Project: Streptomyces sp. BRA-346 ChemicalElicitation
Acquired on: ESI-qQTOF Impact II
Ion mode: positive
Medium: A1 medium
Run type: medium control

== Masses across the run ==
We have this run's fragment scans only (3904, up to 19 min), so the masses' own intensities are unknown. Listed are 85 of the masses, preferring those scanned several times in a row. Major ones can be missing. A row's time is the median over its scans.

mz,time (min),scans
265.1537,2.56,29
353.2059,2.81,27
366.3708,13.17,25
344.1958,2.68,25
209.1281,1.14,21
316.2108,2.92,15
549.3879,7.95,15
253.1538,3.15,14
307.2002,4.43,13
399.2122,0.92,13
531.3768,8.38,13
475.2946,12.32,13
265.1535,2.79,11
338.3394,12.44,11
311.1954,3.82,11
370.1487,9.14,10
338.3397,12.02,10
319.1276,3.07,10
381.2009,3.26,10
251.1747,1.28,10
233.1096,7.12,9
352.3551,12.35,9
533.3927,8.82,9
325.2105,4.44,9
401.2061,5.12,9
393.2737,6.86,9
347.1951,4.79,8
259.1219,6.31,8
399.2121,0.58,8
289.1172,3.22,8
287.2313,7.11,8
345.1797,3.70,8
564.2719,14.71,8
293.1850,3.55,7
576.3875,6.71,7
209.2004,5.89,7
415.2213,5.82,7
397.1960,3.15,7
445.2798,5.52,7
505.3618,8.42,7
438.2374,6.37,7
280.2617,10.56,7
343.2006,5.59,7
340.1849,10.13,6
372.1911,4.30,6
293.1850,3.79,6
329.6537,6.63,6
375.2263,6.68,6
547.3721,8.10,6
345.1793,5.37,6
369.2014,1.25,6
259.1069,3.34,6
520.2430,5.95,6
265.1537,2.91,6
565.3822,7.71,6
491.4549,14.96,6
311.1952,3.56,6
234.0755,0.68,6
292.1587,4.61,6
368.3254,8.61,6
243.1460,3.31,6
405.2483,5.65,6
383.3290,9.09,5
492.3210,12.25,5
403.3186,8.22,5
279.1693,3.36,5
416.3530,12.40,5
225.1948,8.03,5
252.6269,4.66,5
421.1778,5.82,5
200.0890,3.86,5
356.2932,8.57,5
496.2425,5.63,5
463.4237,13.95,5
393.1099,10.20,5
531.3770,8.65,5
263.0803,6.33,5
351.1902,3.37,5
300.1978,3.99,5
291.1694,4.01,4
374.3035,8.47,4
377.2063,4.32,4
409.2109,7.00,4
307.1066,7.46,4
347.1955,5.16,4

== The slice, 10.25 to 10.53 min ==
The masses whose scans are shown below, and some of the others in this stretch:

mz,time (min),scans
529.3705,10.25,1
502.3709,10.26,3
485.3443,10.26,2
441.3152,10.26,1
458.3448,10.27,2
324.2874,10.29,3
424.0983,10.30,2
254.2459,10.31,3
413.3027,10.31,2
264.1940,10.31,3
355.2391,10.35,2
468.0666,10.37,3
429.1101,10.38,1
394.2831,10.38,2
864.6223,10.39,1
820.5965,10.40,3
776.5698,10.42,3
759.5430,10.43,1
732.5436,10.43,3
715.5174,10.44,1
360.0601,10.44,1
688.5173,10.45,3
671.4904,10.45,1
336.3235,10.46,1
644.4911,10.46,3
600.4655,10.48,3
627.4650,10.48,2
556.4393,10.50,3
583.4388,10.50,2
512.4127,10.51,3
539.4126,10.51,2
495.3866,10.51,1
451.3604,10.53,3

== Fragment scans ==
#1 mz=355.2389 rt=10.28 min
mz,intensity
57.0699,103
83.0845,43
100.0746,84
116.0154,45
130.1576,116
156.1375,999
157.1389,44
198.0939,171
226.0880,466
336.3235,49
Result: Tentative formulas, best first: C19H35N2O2S+ 0.55. Top candidate: [M+H]+ of C19H34N2O2S. If C19H35N2O2S+: peaks explained: 226.0880 C11H16NO2S+, 198.0939 C10H16NOS+, 156.1375 C9H18NO+, 130.1576 C8H20N+, 116.0154 C4H6NOS+, 100.0746 C5H10NO+, 83.0845 C6H11+, 57.0699 C4H9+.

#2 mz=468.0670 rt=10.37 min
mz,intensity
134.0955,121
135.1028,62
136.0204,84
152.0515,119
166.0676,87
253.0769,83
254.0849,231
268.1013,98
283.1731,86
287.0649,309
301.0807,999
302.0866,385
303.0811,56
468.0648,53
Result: Tentative formulas, best first: C18H18N3O10S+ 0.17. Low-mass fragments fit 134.0955 C9H12N+.

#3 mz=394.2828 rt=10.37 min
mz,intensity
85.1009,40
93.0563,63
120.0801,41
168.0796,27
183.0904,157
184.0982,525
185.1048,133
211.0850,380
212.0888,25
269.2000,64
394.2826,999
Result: C25H36N3O+; most likely C25H35N3O as [M+H]+. No structure assigned.
Peak formulas, by exact mass: 85.1009: C6H13+ | 120.0801: C8H10N+ | 168.0796: C12H10N+ | 183.0904: C12H11N2+ | 185.1048: C12H13N2+ | 211.0850: C13H11N2O+ | 269.2000: C18H25N2+ | 394.2826: C25H36N3O+ (precursor)

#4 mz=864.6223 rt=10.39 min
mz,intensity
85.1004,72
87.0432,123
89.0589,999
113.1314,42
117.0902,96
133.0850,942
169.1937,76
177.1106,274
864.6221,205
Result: C42H90NO16+; most likely C42H86O16 as [M+NH4]+. No structure assigned.
Peak formulas, by exact mass: 85.1004: C6H13+ | 87.0432: C4H7O2+ | 89.0589: C4H9O2+ | 113.1314: C8H17+ | 117.0902: C6H13O2+ | 133.0850: C6H13O3+ | 169.1937: C12H25+ | 177.1106: C8H17O4+ | 864.6221: C42H90NO16+ (precursor)

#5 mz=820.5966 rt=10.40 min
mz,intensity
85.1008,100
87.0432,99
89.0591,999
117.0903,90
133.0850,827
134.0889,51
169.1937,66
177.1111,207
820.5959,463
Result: C40H86NO15+; most likely C40H82O15 as [M+NH4]+. No structure assigned.
Peak formulas, by exact mass: 85.1008: C6H13+ | 87.0432: C4H7O2+ | 89.0591: C4H9O2+ | 117.0903: C6H13O2+ | 133.0850: C6H13O3+ | 169.1937: C12H25+ | 177.1111: C8H17O4+ | 820.5959: C40H86NO15+ (precursor)

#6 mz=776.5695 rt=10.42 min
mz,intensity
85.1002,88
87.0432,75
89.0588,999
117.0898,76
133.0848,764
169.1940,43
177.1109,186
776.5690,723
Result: Ion formula probably C38H82NO14+.
Peak formulas, by exact mass: 85.1002: C6H13+ | 87.0432: C4H7O2+ | 89.0588: C4H9O2+ | 117.0898: C6H13O2+ | 133.0848: C6H13O3+ | 169.1940: C12H25+ | 177.1109: C8H17O4+ | 776.5690: C38H82NO14+ (precursor)
Ranked candidates for C38H78O14 [M+NH4]+: CCCCCCCCCCCCOCCOCCOCCOCCOCCOCCOCCOCCOCCOCCOCCOCCOCCO (0.42) | none of these (0.58)

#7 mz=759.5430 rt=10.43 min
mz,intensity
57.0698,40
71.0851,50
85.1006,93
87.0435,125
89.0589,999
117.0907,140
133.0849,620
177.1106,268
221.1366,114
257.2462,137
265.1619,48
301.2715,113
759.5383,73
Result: Ion formula probably C38H79O14+.
Peak formulas, by exact mass: 57.0698: C4H9+ | 71.0851: C5H11+ | 85.1006: C6H13+ | 87.0435: C4H7O2+ | 89.0589: C4H9O2+ | 117.0907: C6H13O2+ | 133.0849: C6H13O3+ | 177.1106: C8H17O4+ | 221.1366: C10H21O5+ | 257.2462: C16H33O2+ | 265.1619: C12H25O6+ | 301.2715: C18H37O3+ | 759.5383: C38H79O14+ (precursor)

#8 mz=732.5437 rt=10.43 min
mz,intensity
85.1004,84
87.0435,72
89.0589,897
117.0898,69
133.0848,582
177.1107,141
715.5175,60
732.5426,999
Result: [M+NH4]+ of C36H74O13; a weak lead is CCCCCCCCCCCCOCCOCCOCCOCCOCCOCCOCCOCCOCCOCCOCCOCCO or something close to it. Class: Organooxygen compounds.
Peak formulas, by exact mass: 85.1004: C6H13+ | 87.0435: C4H7O2+ | 89.0589: C4H9O2+ | 117.0898: C6H13O2+ | 133.0848: C6H13O3+ | 177.1107: C8H17O4+ | 715.5175: C36H75O13+ (NH3 lost) | 732.5426: C36H78NO13+ (precursor)

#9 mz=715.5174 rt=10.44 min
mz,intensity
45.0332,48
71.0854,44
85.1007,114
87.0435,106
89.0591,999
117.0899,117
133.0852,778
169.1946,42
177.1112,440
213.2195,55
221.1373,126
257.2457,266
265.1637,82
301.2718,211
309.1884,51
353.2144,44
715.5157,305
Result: Appears at about the same time as scan 8, and together they fit one molecule, C36H74O13, as [M+NH4]+ there and [M+H]+ here. The ion is then C36H75O13+.
Peak formulas, by exact mass: 45.0332: C2H5O+ | 71.0854: C5H11+ | 85.1007: C6H13+ | 87.0435: C4H7O2+ | 89.0591: C4H9O2+ | 117.0899: C6H13O2+ | 133.0852: C6H13O3+ | 169.1946: C12H25+ | 177.1112: C8H17O4+ | 213.2195: C14H29O+ | 221.1373: C10H21O5+ | 257.2457: C16H33O2+ | 265.1637: C12H25O6+ | 301.2718: C18H37O3+ | 309.1884: C14H29O7+ | 353.2144: C16H33O8+ | 715.5157: C36H75O13+ (precursor)

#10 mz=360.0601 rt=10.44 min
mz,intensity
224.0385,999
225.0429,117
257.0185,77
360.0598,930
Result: Ion formula probably C20H14N3S2+.
Peak formulas, by exact mass: 257.0185: C13H9N2S2+ | 360.0598: C20H14N3S2+ (precursor)

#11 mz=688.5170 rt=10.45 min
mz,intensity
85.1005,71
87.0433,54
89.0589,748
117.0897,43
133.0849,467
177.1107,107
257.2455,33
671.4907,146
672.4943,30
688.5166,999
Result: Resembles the [M+NH4]+ spectrum of Polidocanol (CCCCCCCCCCCCOCCOCCOCCOCCOCCOCCOCCOCCOCCO, m/z 600.4681); the precursor differs by +C4H8O2. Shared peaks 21, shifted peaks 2. Formula C34H70O12, [M+NH4]+. The formula is firmer than the structure.
Peak formulas, by exact mass: 85.1005: C6H13+ | 87.0433: C4H7O2+ | 89.0589: C4H9O2+ | 117.0897: C6H13O2+ | 133.0849: C6H13O3+ | 177.1107: C8H17O4+ | 257.2455: C16H33O2+ | 671.4907: C34H71O12+ (NH3 lost) | 688.5166: C34H74NO12+ (precursor)

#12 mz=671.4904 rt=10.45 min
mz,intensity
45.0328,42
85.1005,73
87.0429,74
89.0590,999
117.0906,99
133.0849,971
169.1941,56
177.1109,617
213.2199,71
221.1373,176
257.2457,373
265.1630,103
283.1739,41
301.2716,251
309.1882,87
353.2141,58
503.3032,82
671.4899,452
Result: Appears at about the same time as scan 11, and together they fit one molecule, C34H70O12, as [M+NH4]+ there and [M+H]+ here. So this ion is probably C34H71O12+.
Peak formulas, by exact mass: 45.0328: C2H5O+ | 85.1005: C6H13+ | 87.0429: C4H7O2+ | 89.0590: C4H9O2+ | 117.0906: C6H13O2+ | 133.0849: C6H13O3+ | 169.1941: C12H25+ | 177.1109: C8H17O4+ | 213.2199: C14H29O+ | 221.1373: C10H21O5+ | 257.2457: C16H33O2+ | 265.1630: C12H25O6+ | 283.1739: C12H27O7+ | 301.2716: C18H37O3+ | 309.1882: C14H29O7+ | 353.2141: C16H33O8+ | 503.3032: C22H47O12+ | 671.4899: C34H71O12+ (precursor)
Ranked candidates for C34H70O12 [M+H]+: CCCCCCCCCCCCOCCOCCOCCOCCOCCOCCOCCOCCOCCOCCOCCO (0.45) | none of these (0.55)

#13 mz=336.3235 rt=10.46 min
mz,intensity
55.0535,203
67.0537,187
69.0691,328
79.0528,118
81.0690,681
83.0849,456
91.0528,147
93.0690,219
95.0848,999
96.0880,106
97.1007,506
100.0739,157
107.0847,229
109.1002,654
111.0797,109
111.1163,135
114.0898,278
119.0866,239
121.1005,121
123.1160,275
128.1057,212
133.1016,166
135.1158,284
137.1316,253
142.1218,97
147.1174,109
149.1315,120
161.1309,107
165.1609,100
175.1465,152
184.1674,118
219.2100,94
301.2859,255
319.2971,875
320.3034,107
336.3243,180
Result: C22H42NO+; most likely C22H41NO as [M+H]+. No structure assigned.
Peak formulas, by exact mass: 55.0535: C4H7+ | 67.0537: C5H7+ | 69.0691: C5H9+ | 79.0528: C6H7+ | 81.0690: C6H9+ | 83.0849: C6H11+ | 91.0528: C7H7+ | 93.0690: C7H9+ | 95.0848: C7H11+ | 97.1007: C7H13+ | 100.0739: C5H10NO+ | 107.0847: C8H11+ | 109.1002: C8H13+ | 111.0797: C7H11O+ | 111.1163: C8H15+ | 114.0898: C6H12NO+ | 121.1005: C9H13+ | 123.1160: C9H15+ | 128.1057: C7H14NO+ | 133.1016: C10H13+ | 135.1158: C10H15+ | 137.1316: C10H17+ | 142.1218: C8H16NO+ | 149.1315: C11H17+ | 161.1309: C12H17+ | 175.1465: C13H19+ | 184.1674: C11H22NO+ | 219.2100: C16H27+ | 301.2859: C22H37+ (H2O + NH3 lost) | 319.2971: C22H39O+ (NH3 lost) | 336.3243: C22H42NO+ (precursor)

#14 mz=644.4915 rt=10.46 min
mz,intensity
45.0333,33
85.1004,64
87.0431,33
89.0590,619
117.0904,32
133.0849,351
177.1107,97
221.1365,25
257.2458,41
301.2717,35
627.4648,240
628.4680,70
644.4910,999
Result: [M+NH4]+ of C32H66O11; a weak lead is CCCCCCCCCCCCOCCOCCOCCOCCOCCOCCOCCOCCOCCOCCO or something close to it. Class: Organooxygen compounds.
Peak formulas, by exact mass: 45.0333: C2H5O+ | 85.1004: C6H13+ | 87.0431: C4H7O2+ | 89.0590: C4H9O2+ | 117.0904: C6H13O2+ | 133.0849: C6H13O3+ | 177.1107: C8H17O4+ | 221.1365: C10H21O5+ | 257.2458: C16H33O2+ | 301.2717: C18H37O3+ | 627.4648: C32H67O11+ (NH3 lost) | 644.4910: C32H70NO11+ (precursor)

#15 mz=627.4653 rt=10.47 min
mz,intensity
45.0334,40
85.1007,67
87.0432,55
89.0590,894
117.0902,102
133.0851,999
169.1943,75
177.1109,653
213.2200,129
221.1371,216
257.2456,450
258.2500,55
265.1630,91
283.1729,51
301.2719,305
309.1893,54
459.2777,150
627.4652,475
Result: Elutes with scan 14, and together they fit one molecule, C32H66O11, as [M+NH4]+ there and [M+H]+ here. The ion is then C32H67O11+.
Peak formulas, by exact mass: 45.0334: C2H5O+ | 85.1007: C6H13+ | 87.0432: C4H7O2+ | 89.0590: C4H9O2+ | 117.0902: C6H13O2+ | 133.0851: C6H13O3+ | 169.1943: C12H25+ | 177.1109: C8H17O4+ | 213.2200: C14H29O+ | 221.1371: C10H21O5+ | 257.2456: C16H33O2+ | 265.1630: C12H25O6+ | 283.1729: C12H27O7+ | 301.2719: C18H37O3+ | 309.1893: C14H29O7+ | 459.2777: C20H43O11+ | 627.4652: C32H67O11+ (precursor)
Ranked candidates for C32H66O11 [M+H]+: CCCCCCCCCCCCOCCOCCOCCOCCOCCOCCOCCOCCOCCOCCO (0.46) | none of these (0.54)

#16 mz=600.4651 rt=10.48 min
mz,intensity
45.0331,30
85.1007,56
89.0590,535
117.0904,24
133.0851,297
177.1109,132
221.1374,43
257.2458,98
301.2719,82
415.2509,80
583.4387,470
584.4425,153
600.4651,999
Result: Tentative: Polidocanol (C30H62O10, [M+NH4]+), CCCCCCCCCCCCOCCOCCOCCOCCOCCOCCOCCOCCOCCO, or a close isomer. Chain, branch and double-bond positions are not determined.
Peak formulas, by exact mass: 45.0331: C2H5O+ | 85.1007: C6H13+ | 89.0590: C4H9O2+ | 117.0904: C6H13O2+ | 133.0851: C6H13O3+ | 177.1109: C8H17O4+ | 221.1374: C10H21O5+ | 257.2458: C16H33O2+ | 301.2719: C18H37O3+ | 415.2509: C18H39O10+ | 583.4387: C30H63O10+ (NH3 lost) | 600.4651: C30H66NO10+ (precursor)

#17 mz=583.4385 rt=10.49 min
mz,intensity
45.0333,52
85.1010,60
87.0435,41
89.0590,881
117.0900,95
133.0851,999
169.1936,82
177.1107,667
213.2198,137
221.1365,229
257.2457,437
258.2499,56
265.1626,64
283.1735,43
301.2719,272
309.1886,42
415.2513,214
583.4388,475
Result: Elutes with scan 16, and together they fit one molecule, C30H62O10, as [M+NH4]+ there and [M+H]+ here. [M+H]+ of C30H62O10; a weak lead is Polidocanol, CCCCCCCCCCCCOCCOCCOCCOCCOCCOCCOCCOCCOCCO or something close to it.
Peak formulas, by exact mass: 45.0333: C2H5O+ | 85.1010: C6H13+ | 87.0435: C4H7O2+ | 89.0590: C4H9O2+ | 117.0900: C6H13O2+ | 133.0851: C6H13O3+ | 169.1936: C12H25+ | 177.1107: C8H17O4+ | 213.2198: C14H29O+ | 221.1365: C10H21O5+ | 257.2457: C16H33O2+ | 265.1626: C12H25O6+ | 283.1735: C12H27O7+ | 301.2719: C18H37O3+ | 309.1886: C14H29O7+ | 415.2513: C18H39O10+ | 583.4388: C30H63O10+ (precursor)

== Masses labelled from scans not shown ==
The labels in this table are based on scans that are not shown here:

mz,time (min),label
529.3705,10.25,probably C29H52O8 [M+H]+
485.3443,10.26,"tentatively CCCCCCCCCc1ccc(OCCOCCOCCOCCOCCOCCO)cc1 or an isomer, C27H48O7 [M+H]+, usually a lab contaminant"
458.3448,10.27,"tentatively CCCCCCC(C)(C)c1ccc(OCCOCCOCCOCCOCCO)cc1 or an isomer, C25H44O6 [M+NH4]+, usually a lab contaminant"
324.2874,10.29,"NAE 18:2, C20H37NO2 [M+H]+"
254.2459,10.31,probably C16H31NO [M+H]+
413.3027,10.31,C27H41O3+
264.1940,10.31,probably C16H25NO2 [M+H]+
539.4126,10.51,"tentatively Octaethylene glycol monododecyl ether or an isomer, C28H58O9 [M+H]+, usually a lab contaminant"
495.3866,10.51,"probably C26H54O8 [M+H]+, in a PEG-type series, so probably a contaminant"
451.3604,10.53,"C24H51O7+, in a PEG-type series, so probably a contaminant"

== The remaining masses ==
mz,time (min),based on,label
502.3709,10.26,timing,"probably [M+NH4]+ of the molecule that gives 485.3443 (tentatively CCCCCCCCCc1ccc(OCCOCCOCCOCCOCCOCCO)cc1 or an isomer), usually a lab contaminant"
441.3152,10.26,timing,"probably [M+H]+ of the molecule that gives 458.3448 (tentatively CCCCCCC(C)(C)c1ccc(OCCOCCOCCOCCOCCO)cc1 or an isomer), usually a lab contaminant"
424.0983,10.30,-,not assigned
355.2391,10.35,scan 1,not assigned
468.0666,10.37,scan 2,not assigned
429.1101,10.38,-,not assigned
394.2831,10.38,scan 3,probably C25H35N3O [M+H]+
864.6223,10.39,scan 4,"probably C42H86O16 [M+NH4]+, in a PEG-type series, so probably a contaminant"
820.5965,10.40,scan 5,"probably C40H82O15 [M+NH4]+, in a PEG-type series, so probably a contaminant"
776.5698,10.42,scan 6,"tentatively C38H82NO14+, in a PEG-type series, so probably a contaminant"
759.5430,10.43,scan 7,"tentatively C38H79O14+, in a PEG-type series, so probably a contaminant"
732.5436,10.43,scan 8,"tentatively CCCCCCCCCCCCOCCOCCOCCOCCOCCOCCOCCOCCOCCOCCOCCOCCO or an isomer, C36H74O13 [M+NH4]+, usually a lab contaminant"
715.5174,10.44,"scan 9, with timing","probably [M+H]+ of the molecule that gives 732.5436 (C36H74O13), usually a lab contaminant"
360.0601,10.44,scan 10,tentatively C20H14N3S2+
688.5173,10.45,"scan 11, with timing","probably [M+NH4]+ of the molecule that gives 671.4904 (C34H70O12), in a PEG-type series, so probably a contaminant"
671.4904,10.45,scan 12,"probably C34H70O12 [M+H]+, in a PEG-type series, so probably a contaminant"
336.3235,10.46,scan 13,probably C22H41NO [M+H]+
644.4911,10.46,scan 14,"tentatively CCCCCCCCCCCCOCCOCCOCCOCCOCCOCCOCCOCCOCCOCCO or an isomer, C32H66O11 [M+NH4]+, usually a lab contaminant"
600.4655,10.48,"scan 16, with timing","probably [M+NH4]+ of the molecule that gives 583.4388 (tentatively Polidocanol or an isomer), usually a lab contaminant"
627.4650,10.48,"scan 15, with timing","probably [M+H]+ of the molecule that gives 644.4911 (tentatively CCCCCCCCCCCCOCCOCCOCCOCCOCCOCCOCCOCCOCCOCCO or an isomer), usually a lab contaminant"
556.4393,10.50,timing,"probably [M+NH4]+ of the molecule that gives 539.4126 (tentatively Octaethylene glycol monododecyl ether or an isomer), usually a lab contaminant"
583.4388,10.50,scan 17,"tentatively Polidocanol or an isomer, C30H62O10 [M+H]+, usually a lab contaminant"
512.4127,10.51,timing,"probably [M+NH4]+ of the molecule that gives 495.3866 (C26H54O8), in a PEG-type series, so probably a contaminant"

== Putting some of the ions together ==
- At 10.26 min, 2 masses probably come from one molecule, tentatively CCCCCCCCCc1ccc(OCCOCCOCCOCCOCCOCCO)cc1 or an isomer (C27H48O7), usually a lab contaminant: 485.3443 [M+H]+ and 502.3709 [M+NH4]+.
- At 10.27 min, 2 masses probably come from one molecule, tentatively CCCCCCC(C)(C)c1ccc(OCCOCCOCCOCCOCCO)cc1 or an isomer (C25H44O6), usually a lab contaminant: 458.3448 [M+NH4]+ and 441.3152 [M+H]+.
- At 10.43 min, 2 masses probably come from one molecule, tentatively CCCCCCCCCCCCOCCOCCOCCOCCOCCOCCOCCOCCOCCOCCOCCOCCO or an isomer (C36H74O13), usually a lab contaminant: 732.5436 [M+NH4]+ and 715.5174 [M+H]+.
- At 10.45 min, 2 masses probably come from one molecule, C34H70O12, in a PEG-type series, so probably a contaminant: 671.4904 [M+H]+ and 688.5173 [M+NH4]+.
- At 10.46 min, 2 masses probably come from one molecule, tentatively CCCCCCCCCCCCOCCOCCOCCOCCOCCOCCOCCOCCOCCOCCO or an isomer (C32H66O11), usually a lab contaminant: 644.4911 [M+NH4]+ and 627.4650 [M+H]+.
- At 10.50 min, 2 masses probably come from one molecule, tentatively Polidocanol or an isomer (C30H62O10), usually a lab contaminant: 583.4388 [M+H]+ and 600.4655 [M+NH4]+.
- At 10.51 min, 2 masses probably come from one molecule, tentatively Octaethylene glycol monododecyl ether or an isomer (C28H58O9), usually a lab contaminant: 539.4126 [M+H]+ and 556.4393 [M+NH4]+.
- At 10.51 min, 2 masses probably come from one molecule, C26H54O8, in a PEG-type series, so probably a contaminant: 495.3866 [M+H]+ and 512.4127 [M+NH4]+.